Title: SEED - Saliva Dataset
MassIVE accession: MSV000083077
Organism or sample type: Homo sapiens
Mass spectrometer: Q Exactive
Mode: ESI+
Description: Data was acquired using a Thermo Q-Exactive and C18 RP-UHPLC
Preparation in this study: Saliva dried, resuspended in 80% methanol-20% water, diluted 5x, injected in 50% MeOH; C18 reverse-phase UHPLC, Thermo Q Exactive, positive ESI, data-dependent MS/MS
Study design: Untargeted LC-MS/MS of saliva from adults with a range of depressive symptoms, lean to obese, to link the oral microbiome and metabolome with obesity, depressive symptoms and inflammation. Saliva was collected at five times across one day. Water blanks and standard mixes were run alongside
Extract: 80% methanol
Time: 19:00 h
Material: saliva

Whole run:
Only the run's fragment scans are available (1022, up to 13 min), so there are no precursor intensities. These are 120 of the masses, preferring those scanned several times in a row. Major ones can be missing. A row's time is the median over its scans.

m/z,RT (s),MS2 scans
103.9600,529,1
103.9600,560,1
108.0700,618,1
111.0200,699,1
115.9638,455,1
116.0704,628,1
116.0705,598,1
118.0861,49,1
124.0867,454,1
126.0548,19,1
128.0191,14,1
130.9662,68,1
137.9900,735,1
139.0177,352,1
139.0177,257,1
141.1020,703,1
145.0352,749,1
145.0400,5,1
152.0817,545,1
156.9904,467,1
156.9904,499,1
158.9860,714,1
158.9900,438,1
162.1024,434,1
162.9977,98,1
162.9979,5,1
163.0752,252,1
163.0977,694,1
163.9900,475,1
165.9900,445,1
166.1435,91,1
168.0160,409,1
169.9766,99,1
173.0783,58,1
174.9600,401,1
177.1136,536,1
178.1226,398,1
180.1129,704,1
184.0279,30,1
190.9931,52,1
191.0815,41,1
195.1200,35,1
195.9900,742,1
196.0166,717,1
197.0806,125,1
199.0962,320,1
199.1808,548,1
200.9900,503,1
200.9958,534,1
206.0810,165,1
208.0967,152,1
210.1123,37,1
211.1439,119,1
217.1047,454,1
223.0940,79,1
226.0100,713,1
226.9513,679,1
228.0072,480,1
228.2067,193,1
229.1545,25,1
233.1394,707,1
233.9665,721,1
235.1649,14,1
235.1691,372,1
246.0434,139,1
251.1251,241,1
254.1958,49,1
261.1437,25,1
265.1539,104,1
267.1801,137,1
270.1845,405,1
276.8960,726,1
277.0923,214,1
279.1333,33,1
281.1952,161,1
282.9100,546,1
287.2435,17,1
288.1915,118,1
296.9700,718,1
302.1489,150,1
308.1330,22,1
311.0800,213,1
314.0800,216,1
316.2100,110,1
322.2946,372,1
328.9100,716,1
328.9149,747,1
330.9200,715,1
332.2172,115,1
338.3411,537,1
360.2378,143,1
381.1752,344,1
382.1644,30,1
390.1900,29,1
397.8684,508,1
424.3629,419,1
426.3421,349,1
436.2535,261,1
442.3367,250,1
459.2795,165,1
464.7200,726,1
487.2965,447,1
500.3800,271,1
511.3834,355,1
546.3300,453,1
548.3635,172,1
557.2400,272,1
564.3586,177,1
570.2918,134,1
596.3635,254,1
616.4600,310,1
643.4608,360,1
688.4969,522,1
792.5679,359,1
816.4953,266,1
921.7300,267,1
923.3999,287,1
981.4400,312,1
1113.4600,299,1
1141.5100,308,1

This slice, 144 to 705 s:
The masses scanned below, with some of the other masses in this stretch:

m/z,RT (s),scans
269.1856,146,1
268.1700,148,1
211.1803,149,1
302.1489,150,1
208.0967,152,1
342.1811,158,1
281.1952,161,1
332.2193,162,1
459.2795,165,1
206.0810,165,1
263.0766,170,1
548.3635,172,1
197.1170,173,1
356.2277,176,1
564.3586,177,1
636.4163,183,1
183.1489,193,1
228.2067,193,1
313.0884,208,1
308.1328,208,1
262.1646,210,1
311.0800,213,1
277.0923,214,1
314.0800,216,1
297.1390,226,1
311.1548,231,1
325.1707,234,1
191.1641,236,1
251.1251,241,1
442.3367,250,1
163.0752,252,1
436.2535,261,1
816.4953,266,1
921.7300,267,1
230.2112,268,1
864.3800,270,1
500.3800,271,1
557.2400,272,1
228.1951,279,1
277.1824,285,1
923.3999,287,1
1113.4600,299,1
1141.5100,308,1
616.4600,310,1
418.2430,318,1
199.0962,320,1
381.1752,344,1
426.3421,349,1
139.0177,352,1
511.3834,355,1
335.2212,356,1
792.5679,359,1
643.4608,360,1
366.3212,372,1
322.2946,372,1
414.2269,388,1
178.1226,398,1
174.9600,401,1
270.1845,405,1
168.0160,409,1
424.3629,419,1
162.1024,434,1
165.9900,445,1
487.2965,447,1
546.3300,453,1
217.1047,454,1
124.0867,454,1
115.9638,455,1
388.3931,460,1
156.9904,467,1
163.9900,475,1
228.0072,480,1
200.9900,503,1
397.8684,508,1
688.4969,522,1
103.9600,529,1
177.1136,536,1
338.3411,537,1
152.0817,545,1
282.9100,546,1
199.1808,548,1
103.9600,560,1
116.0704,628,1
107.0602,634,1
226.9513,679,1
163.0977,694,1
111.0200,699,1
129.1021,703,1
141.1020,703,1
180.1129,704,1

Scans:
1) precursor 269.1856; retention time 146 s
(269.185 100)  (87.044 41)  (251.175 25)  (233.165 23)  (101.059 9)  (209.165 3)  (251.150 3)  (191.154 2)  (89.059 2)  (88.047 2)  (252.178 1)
Composition C14H25N2O3+; not identified further.
Annotated peaks:
  87.044 C4H7O2+
  101.059 C5H9O2+
  191.154 C12H19N2+ loss of C2H6O3
  209.165 C12H21N2O+ loss of C2H4O2
  233.165 C14H21N2O+ loss of 2 H2O
  251.175 C14H23N2O2+ loss of H2O
  269.185 precursor

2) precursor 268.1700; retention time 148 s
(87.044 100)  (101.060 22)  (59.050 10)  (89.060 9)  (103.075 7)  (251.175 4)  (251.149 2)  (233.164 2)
Fragments with one fitting formula: 103.075 C5H11O2+, 89.060 C4H9O2+, 59.050 C3H7O+.

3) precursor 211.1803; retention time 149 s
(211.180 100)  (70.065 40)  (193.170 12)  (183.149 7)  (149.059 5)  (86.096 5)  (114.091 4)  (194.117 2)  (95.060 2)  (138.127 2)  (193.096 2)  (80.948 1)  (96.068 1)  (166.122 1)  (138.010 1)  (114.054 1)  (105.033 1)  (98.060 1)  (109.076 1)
Best ion formula, uncertain: C12H23N2O+.
Annotated peaks:
  70.065 C4H8N+
  86.096 C5H12N+
  95.060 C5H7N2+
  114.091 C6H12NO+ loss of C6H11N
  138.127 C9H16N+ loss of C3H7NO
  183.149 C10H19N2O+ loss of C2H4
  193.170 C12H21N2+ loss of H2O
  211.180 precursor

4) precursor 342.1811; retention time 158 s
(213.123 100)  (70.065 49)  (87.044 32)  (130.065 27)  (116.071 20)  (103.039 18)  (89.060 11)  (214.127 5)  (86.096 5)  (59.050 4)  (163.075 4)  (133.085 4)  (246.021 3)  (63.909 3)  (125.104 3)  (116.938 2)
Best ion formula, uncertain: C19H24N3O3+.
Annotated peaks:
  59.050 C3H7O+
  70.065 C4H8N+
  86.096 C5H12N+
  87.044 C4H7O2+
  103.039 C4H7O3+
  116.071 C5H10NO2+
  130.065 C9H8N+
  163.075 C10H11O2+
  213.123 C10H17N2O3+

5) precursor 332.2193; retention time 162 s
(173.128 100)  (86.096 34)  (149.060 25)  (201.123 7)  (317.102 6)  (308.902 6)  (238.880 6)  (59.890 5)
Likely formula C15H29N3O5 ([M+H]+, ion C15H30N3O5+).
Structure candidates for C15H29N3O5 [M+H]+, most likely first:
  Ser-Ile-Ile, CCC(C)C(NC(=O)C(NC(=O)C(N)CO)C(C)CC)C(=O)O, p=16%
  Ser-Ile-Leu, CCC(C)C(NC(=O)C(N)CO)C(=O)NC(CC(C)C)C(=O)O, p=10%
  Ser-Leu-Leu, CC(C)CC(NC(=O)C(CC(C)C)NC(=O)C(N)CO)C(=O)O, p=4%
  Ser-Leu-Ile, CCC(C)C(NC(=O)C(CC(C)C)NC(=O)C(N)CO)C(=O)O, p=4%
  none of these, p=66%
Annotated peaks:
  86.096 C5H12N+
  149.060 C9H9O2+
  173.128 C8H17N2O2+
  201.123 C9H17N2O3+

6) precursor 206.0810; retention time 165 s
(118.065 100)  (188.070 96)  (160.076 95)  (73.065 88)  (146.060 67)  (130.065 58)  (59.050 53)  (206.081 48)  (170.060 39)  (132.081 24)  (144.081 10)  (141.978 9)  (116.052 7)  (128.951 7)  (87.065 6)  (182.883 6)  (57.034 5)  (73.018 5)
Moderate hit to Indolelactic acid, O=C(O)C(O)Cc1c[nH]c2ccccc12; C11H11NO3 as [M+H]+. The formula is firmer than the structure.
Annotated peaks:
  118.065 C8H8N+ loss of C3H4O3
  130.065 C9H8N+ loss of C2H4O3
  132.081 C9H10N+ loss of C2H2O3
  144.081 C10H10N+ loss of CH2O3
  146.060 C9H8NO+ loss of C2H4O2
  160.076 C10H10NO+ loss of CH2O2
  170.060 C11H8NO+ loss of 2 H2O
  188.070 C11H10NO2+ loss of H2O
  206.081 precursor

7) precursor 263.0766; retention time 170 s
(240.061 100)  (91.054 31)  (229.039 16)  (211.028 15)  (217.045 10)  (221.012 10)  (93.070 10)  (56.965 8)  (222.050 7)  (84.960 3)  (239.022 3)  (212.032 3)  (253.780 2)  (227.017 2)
No annotation.

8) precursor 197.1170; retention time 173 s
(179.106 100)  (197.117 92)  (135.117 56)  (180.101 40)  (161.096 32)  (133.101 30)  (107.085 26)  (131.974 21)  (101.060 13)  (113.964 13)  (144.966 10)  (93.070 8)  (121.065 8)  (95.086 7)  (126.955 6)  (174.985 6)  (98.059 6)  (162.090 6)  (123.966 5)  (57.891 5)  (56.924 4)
[M+H]+ of C11H16O3, probably Loliolide, CC1(C)CC(O)CC2(C)OC(=O)C=C12.
Structure candidates for C11H16O3 [M+H]+, most likely first:
  Loliolide, CC1(C)CC(O)CC2(C)OC(=O)C=C12, p=79%
  none of these, p=21%
Annotated peaks:
  93.070 C7H9+
  95.086 C7H11+
  101.060 C5H9O2+ loss of C6H8O
  107.085 C8H11+ loss of C3H6O3
  121.065 C8H9O+ loss of C3H8O2
  133.101 C10H13+ loss of CH2O2 + H2O
  135.117 C10H15+ loss of CH2O3
  161.096 C11H13O+ loss of 2 H2O
  179.106 C11H15O2+ loss of H2O
  197.117 precursor

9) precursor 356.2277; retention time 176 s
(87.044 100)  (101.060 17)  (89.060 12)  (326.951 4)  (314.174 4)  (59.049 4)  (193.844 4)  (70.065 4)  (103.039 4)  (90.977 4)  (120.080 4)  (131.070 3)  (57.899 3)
Likely formula C15H30O8 ([M+NH4]+, ion C15H34NO8+).
Annotated peaks:
  59.049 C3H7O+
  87.044 C4H7O2+
  89.060 C4H9O2+
  101.060 C5H9O2+

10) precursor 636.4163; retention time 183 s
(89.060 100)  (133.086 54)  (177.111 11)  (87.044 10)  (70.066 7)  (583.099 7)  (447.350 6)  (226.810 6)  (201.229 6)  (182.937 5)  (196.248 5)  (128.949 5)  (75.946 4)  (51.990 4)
Likely formula C28H58O14 ([M+NH4]+, ion C28H62NO14+). Class: Organooxygen compounds.
Structure candidates for C28H58O14 [M+NH4]+, most likely first:
  CCOCCOCCOCCOCCOCCOCCOCCOCCOCCOCCOCCOCCOCCO, p=19%
  OCCOCCOCCOCCOCCOCCOCCCCOCCOCCOCCOCCOCCOCCO (in silico), p=13%
  none of these, p=68%
Annotated peaks:
  87.044 C4H7O2+
  89.060 C4H9O2+
  133.086 C6H13O3+
  177.111 C8H17O4+

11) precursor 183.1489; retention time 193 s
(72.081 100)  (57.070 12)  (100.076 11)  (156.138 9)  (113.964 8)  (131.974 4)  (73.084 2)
Composition C10H19N2O+; not identified further.
Annotated peaks:
  57.070 C4H9+
  72.081 C4H10N+
  100.076 C5H10NO+ loss of C5H9N
  156.138 C9H18NO+ loss of HCN

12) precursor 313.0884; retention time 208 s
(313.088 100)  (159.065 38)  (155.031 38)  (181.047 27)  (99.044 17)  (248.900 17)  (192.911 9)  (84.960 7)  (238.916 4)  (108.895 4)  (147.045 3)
Likely formula C12H18O8 ([M+Na]+, ion C12H18NaO8+).
Structure candidates for C12H18O8 [M+Na]+, most likely first:
  COC(=O)CCC(=O)OCCOC(=O)CCC(=O)OC, p=17%
  2-(2-acetyloxypropanoyloxy)ethyl 2-acetyloxypropanoate, CC(=O)OC(C)C(=O)OCCOC(=O)C(C)OC(C)=O, p=11%
  2,3-diacetyloxypropyl 2-acetyloxypropanoate, CC(=O)OCC(COC(=O)C(C)OC(C)=O)OC(C)=O, p=10%
  2-(3-acetyloxypropanoyloxy)ethyl 3-acetyloxypropanoate, CC(=O)OCCC(=O)OCCOC(=O)CCOC(C)=O, p=9%
  none of these, p=53%
Annotated peaks:
  99.044 C5H7O2+
  155.031 C5H8NaO4+
  159.065 C7H11O4+
  181.047 C7H10NaO4+
  313.088 precursor

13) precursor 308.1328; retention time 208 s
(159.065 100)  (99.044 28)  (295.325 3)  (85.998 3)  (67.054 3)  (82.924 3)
Elutes with scan 12, and the two masses fit one molecule, C12H18O8, as [M+Na]+ there and [M+NH4]+ here. So this ion is probably C12H22NO8+.
Annotated peaks:
  99.044 C5H7O2+
  159.065 C7H11O4+

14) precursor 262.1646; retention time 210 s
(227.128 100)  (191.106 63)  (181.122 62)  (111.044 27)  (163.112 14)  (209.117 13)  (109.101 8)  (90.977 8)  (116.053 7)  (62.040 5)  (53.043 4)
Composition C12H24NO5+; not identified further.
Annotated peaks:
  109.101 C8H13+
  111.044 C6H7O2+
  163.112 C11H15O+
  181.122 C11H17O2+
  191.106 C12H15O2+
  209.117 C12H17O3+ loss of 2 H2O + NH3
  227.128 C12H19O4+ loss of H2O + NH3

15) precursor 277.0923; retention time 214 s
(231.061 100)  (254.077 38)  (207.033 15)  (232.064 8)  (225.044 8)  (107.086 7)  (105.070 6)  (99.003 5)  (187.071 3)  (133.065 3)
No confident match or formula.

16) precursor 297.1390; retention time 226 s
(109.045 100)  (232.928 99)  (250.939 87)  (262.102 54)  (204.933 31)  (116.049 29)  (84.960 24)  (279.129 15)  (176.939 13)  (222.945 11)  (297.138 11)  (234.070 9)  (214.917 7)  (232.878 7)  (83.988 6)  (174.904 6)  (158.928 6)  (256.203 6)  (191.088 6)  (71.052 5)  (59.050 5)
[M+H]+ of C18H17FN2O; probably Didesmethyl-citalopram, N#Cc1ccc2c(c1)COC2(CCCN)c1ccc(F)cc1 or a near isomer. Some main peaks are unassigned, so the spectrum may be mixed.

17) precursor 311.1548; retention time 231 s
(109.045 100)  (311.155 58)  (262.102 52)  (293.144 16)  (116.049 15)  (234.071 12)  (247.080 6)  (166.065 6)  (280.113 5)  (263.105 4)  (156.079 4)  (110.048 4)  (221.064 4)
C19H19FN2O, [M+H]+: N-desmethyl-citalopram or an isomer (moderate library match). CNCCCC1(c2ccc(F)cc2)OCc2cc(C#N)ccc21.
Annotated peaks:
  109.045 C7H6F+
  234.071 C16H9FN+
  262.102 C18H13FN+
  293.144 C19H18FN2+ loss of H2O
  311.155 precursor

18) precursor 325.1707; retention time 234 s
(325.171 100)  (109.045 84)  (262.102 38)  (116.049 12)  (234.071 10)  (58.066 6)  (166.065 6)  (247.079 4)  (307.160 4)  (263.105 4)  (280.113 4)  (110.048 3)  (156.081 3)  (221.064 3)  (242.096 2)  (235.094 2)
[M+H]+ of Citalopram (C20H21FN2O); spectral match. c12ccc(C#N)cc1COC2(CCCN(C)C)c1ccc(F)cc1.
Annotated peaks:
  58.066 C3H8N+ dimethyliminium
  109.045 C7H6F+ fluorobenzyl
  116.049 C8H6N+
  166.065 C12H8N+
  262.102 C18H13FN+
  280.113 C18H15FNO+ loss of C2H7N
  307.160 C20H20FN2+ loss of H2O
  325.171 precursor

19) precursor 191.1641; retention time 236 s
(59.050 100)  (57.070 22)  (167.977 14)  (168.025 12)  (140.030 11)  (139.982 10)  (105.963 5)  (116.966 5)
Likely formula C10H22O3 ([M+H]+, ion C10H23O3+).
Structure candidates for C10H22O3 [M+H]+, most likely first:
  1-(1-butoxypropan-2-yloxy)propan-2-ol, CCCCOCC(C)OCC(C)O, p=21%
  3-(3-butoxypropoxy)propan-1-ol, CCCCOCCCOCCCO (in silico), p=5%
  2-(2-butoxypropoxy)propan-1-ol, CCCCOC(C)COC(C)CO, p=4%
  none of these, p=70%
Annotated peaks:
  57.070 C4H9+
  59.050 C3H7O+

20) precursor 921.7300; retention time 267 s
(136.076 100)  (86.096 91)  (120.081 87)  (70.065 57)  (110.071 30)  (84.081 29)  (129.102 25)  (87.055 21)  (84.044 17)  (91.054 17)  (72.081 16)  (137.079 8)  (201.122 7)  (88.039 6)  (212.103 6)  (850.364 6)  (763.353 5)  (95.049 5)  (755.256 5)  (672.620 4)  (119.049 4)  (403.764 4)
Fragments with one fitting formula: 136.076 C8H10NO+, 129.102 C6H13N2O+, 120.081 C8H10N+, 110.071 C5H8N3+, 91.054 C7H7+, 88.039 C3H6NO2+, 87.055 C3H7N2O+, 86.096 C5H12N+, 84.081 C5H10N+, 84.044 C4H6NO+, 72.081 C4H10N+, 70.065 C4H8N+.

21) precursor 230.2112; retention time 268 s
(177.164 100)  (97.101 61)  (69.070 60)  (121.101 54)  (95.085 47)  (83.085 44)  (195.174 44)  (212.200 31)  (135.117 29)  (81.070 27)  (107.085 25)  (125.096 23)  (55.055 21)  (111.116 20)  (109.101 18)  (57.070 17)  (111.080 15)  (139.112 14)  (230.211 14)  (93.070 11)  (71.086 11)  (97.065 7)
Composition C13H28NO2+; not identified further.
Annotated peaks:
  55.055 C4H7+
  57.070 C4H9+
  69.070 C5H9+
  71.086 C5H11+
  81.070 C6H9+
  83.085 C6H11+
  93.070 C7H9+
  95.085 C7H11+
  97.065 C6H9O+
  97.101 C7H13+
  107.085 C8H11+
  109.101 C8H13+
  111.080 C7H11O+
  111.116 C8H15+
  121.101 C9H13+
  125.096 C8H13O+
  135.117 C10H15+
  177.164 C13H21+ loss of 2 H2O + NH3
  195.174 C13H23O+ loss of H2O + NH3
  212.200 C13H26NO+ loss of H2O
  230.211 precursor

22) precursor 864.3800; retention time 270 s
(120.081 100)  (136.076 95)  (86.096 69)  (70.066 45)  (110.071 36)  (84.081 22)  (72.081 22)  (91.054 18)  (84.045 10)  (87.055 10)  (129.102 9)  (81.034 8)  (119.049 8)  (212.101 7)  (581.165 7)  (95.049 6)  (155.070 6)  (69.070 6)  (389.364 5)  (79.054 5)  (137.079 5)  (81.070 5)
Fragments with one fitting formula: 155.070 C8H11O3+, 136.076 C8H10NO+, 129.102 C6H13N2O+, 120.081 C8H10N+, 110.071 C5H8N3+, 95.049 C6H7O+, 91.054 C7H7+, 87.055 C3H7N2O+, 86.096 C5H12N+, 84.081 C5H10N+, 84.045 C4H6NO+, 81.034 C5H5O+, 79.054 C6H7+, 72.081 C4H10N+, 70.066 C4H8N+, 69.070 C5H9+.

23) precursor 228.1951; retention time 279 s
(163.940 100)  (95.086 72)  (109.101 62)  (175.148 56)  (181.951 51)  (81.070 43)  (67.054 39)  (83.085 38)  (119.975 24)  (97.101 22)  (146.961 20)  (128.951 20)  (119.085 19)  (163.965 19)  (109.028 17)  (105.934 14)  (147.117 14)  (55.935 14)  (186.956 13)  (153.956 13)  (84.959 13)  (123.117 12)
Composition C13H26NO2+; not identified further.
Annotated peaks:
  67.054 C5H7+
  81.070 C6H9+
  83.085 C6H11+
  95.086 C7H11+
  97.101 C7H13+
  109.101 C8H13+
  119.085 C9H11+
  123.117 C9H15+
  147.117 C11H15+
  175.148 C13H19+ loss of 2 H2O + NH3

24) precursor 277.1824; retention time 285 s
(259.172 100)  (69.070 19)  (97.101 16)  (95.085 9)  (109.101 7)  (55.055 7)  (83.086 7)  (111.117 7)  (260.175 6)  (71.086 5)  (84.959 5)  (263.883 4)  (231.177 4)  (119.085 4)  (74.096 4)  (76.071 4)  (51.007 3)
Likely formula C14H28O3S ([M+H]+, ion C14H29O3S+).
Structure candidates for C14H28O3S [M+H]+, most likely first:
  2-dodecylsulfinylacetic acid, CCCCCCCCCCCCS(=O)CC(=O)O, p=14%
  2-(2-hydroxydodecylsulfanyl)acetic acid, CCCCCCCCCCC(O)CSCC(=O)O, p=3%
  none of these, p=83%
Annotated peaks:
  55.055 C4H7+
  69.070 C5H9+
  71.086 C5H11+
  83.086 C6H11+
  95.085 C7H11+
  97.101 C7H13+
  109.101 C8H13+
  111.117 C8H15+
  259.172 C14H27O2S+ loss of H2O

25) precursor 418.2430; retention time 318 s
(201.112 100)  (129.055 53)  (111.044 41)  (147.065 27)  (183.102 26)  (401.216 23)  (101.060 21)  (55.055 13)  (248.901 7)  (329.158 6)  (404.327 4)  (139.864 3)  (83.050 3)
Composition C20H36NO8+; not identified further.
Annotated peaks:
  55.055 C4H7+
  101.060 C5H9O2+
  111.044 C6H7O2+
  129.055 C6H9O3+
  147.065 C6H11O4+
  183.102 C10H15O3+
  201.112 C10H17O4+
  401.216 C20H33O8+ loss of NH3

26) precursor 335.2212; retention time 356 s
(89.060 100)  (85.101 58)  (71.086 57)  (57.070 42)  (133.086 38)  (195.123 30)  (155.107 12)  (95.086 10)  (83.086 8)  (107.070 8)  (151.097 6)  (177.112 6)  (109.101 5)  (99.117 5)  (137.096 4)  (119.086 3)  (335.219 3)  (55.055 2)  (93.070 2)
Composition C20H31O4+; not identified further. This scan alone may not settle the call.
Annotated peaks:
  57.070 C4H9+
  71.086 C5H11+
  83.086 C6H11+
  85.101 C6H13+
  95.086 C7H11+
  99.117 C7H15+
  107.070 C4H11O3+
  109.101 C8H13+
  151.097 C6H15O4+
  155.107 C9H15O2+
  335.219 precursor

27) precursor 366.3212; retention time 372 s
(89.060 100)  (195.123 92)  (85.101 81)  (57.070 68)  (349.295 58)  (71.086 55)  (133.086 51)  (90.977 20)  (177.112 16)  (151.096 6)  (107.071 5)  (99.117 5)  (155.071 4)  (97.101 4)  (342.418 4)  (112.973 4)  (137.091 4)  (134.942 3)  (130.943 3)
Likely formula C19H40O5 ([M+NH4]+, ion C19H44NO5+).
Structure candidates for C19H40O5 [M+NH4]+, most likely first:
  2-[2-[2-(2-undecoxyethoxy)ethoxy]ethoxy]ethanol, CCCCCCCCCCCOCCOCCOCCOCCO, p=50%
  2-[2-[2-[2-(9-methyldecoxy)ethoxy]ethoxy]ethoxy]ethanol, CC(C)CCCCCCCCOCCOCCOCCOCCO, p=4%
  none of these, p=46%
Annotated peaks:
  57.070 C4H9+
  71.086 C5H11+
  85.101 C6H13+
  99.117 C7H15+
  107.071 C4H11O3+
  151.096 C6H15O4+
  195.123 C8H19O5+
  349.295 C19H41O5+ loss of NH3

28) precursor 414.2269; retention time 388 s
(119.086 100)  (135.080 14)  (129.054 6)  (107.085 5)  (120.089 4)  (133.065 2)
Composition C24H32NO5+; not identified further.
Annotated peaks:
  107.085 C8H11+
  119.086 C9H11+
  129.054 C6H9O3+
  135.080 C9H11O+

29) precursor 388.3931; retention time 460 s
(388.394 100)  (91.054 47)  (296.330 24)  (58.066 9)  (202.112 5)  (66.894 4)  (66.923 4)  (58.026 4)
[M]+ of C27H50N: N-Benzyldimethylstearyl ammonium, CCCCCCCCCCCCCCCCCC[N+](C)(C)Cc1ccccc1, or an isomer much like it. Class: Benzene and substituted derivatives.
Structure candidates for C27H50N [M]+, most likely first:
  N-Benzyldimethylstearyl ammonium, CCCCCCCCCCCCCCCCCC[N+](C)(C)Cc1ccccc1, p=48%
  none of these, p=52%
Annotated peaks:
  58.066 C3H8N+
  91.054 C7H7+
  296.330 C20H42N+ loss of C7H8
  388.394 precursor

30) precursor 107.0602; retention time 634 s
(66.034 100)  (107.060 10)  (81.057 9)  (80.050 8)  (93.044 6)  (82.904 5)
Composition C6H7N2+; not identified further.
Annotated peaks:
  66.034 C4H4N+ loss of C2H3N
  80.050 C5H6N+ loss of HCN
  93.044 C5H5N2+ loss of CH2
  107.060 precursor

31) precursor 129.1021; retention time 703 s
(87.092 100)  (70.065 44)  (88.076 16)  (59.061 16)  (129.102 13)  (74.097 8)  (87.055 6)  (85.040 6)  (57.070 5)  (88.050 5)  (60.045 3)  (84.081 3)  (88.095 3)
Likely formula C6H12N2O ([M+H]+, ion C6H13N2O+).
Structure candidates for C6H12N2O [M+H]+, most likely first:
  N-butanimidoylacetamide, CCCC(=N)NC(C)=O, p=11%
  CCN=C(C)NC(C)=O (in silico), p=3%
  none of these, p=86%
Annotated peaks:
  57.070 C4H9+ loss of C2H4N2O
  59.061 C2H7N2+ loss of C4H6O
  70.065 C4H8N+ loss of C2H5NO
  74.097 C4H12N+ loss of C2HNO
  85.040 C3H5N2O+ loss of C3H8
  87.055 C3H7N2O+ loss of C3H6
  87.092 C4H11N2+ loss of C2H2O
  88.076 C4H10NO+ loss of C2H3N
  129.102 precursor

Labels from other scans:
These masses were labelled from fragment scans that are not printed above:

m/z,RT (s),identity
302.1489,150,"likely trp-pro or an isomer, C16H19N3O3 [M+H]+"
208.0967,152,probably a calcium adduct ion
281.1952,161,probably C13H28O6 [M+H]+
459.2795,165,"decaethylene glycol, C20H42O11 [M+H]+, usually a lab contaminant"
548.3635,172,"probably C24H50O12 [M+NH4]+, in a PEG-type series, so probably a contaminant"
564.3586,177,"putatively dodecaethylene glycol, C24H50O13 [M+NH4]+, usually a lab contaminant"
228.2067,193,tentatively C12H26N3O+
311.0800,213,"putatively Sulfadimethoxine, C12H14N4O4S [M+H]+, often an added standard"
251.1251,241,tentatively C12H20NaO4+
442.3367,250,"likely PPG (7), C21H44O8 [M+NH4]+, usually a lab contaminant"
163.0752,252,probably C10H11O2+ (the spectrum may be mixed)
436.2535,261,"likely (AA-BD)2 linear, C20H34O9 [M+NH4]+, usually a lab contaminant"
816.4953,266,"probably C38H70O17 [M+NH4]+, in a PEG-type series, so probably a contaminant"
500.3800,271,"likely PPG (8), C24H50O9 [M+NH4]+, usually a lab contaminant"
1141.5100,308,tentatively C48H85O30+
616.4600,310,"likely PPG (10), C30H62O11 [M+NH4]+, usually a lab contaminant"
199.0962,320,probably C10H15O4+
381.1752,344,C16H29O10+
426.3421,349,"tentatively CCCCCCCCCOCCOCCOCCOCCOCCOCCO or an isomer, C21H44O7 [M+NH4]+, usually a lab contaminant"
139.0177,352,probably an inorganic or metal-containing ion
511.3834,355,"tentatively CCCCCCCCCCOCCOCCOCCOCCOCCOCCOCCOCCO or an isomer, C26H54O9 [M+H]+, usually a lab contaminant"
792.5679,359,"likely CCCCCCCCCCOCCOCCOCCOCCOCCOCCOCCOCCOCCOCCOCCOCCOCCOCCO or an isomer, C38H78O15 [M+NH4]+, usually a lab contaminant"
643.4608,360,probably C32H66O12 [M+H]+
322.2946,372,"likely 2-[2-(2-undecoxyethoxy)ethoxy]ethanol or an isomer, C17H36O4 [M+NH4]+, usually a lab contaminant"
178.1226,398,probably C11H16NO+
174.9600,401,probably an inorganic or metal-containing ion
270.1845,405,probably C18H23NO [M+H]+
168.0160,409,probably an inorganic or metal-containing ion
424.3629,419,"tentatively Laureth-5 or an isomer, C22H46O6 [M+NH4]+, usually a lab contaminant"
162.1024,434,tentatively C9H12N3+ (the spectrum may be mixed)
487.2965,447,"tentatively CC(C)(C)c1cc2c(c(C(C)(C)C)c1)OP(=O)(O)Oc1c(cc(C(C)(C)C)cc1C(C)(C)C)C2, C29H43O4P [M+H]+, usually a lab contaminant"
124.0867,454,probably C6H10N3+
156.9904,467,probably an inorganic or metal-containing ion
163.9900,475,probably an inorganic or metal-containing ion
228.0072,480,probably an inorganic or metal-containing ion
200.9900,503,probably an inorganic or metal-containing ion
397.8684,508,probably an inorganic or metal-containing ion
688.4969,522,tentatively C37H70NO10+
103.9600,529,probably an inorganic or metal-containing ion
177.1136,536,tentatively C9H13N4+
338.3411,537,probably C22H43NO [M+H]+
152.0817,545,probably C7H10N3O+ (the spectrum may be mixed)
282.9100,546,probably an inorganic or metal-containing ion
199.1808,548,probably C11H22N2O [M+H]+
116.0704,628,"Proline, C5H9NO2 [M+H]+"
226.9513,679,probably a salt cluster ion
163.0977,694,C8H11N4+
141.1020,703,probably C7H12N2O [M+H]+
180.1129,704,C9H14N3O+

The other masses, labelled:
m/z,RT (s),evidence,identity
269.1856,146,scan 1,C14H25N2O3+
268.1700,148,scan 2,no label
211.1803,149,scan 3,tentatively C12H23N2O+
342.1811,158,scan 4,tentatively C19H24N3O3+
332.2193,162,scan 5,probably C15H29N3O5 [M+H]+
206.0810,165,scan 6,"tentatively Indolelactic acid or an isomer, C11H11NO3 [M+H]+"
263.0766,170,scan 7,no label
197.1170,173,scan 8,"likely Loliolide, C11H16O3 [M+H]+"
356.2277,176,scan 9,probably C15H30O8 [M+NH4]+
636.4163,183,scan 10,"probably C28H58O14 [M+NH4]+, in a PEG-type series, so probably a contaminant"
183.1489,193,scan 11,C10H19N2O+
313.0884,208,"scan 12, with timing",probably [M+Na]+ of the molecule that gives 308.1328 (C12H18O8)
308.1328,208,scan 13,probably C12H18O8 [M+NH4]+
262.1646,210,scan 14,C12H24NO5+
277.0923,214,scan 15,no label
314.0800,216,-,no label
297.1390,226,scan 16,"likely Didesmethyl-citalopram or an isomer, C18H17FN2O [M+H]+ (the spectrum may be mixed)"
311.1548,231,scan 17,"tentatively N-desmethyl-citalopram or an isomer, C19H19FN2O [M+H]+"
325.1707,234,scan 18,"putatively Citalopram, C20H21FN2O [M+H]+"
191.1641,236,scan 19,probably C10H22O3 [M+H]+
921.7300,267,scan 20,no label
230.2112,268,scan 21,C13H28NO2+
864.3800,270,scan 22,no label
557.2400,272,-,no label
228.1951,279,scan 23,C13H26NO2+
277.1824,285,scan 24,probably C14H28O3S [M+H]+
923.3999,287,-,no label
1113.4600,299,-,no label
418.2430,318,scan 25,C20H36NO8+
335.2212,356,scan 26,probably C20H31O4+
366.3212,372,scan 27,probably C19H40O5 [M+NH4]+
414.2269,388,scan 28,C24H32NO5+
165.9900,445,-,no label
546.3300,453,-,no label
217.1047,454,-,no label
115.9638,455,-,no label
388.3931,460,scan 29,"N-Benzyldimethylstearyl ammonium or an isomer, C27H50N [M]+, usually a lab contaminant"
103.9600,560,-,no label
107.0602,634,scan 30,C6H7N2+
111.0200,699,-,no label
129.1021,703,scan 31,probably C6H12N2O [M+H]+

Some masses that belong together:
- At 208 s, 2 masses probably come from one molecule, C12H18O8: 308.1328 [M+NH4]+ and 313.0884 [M+Na]+.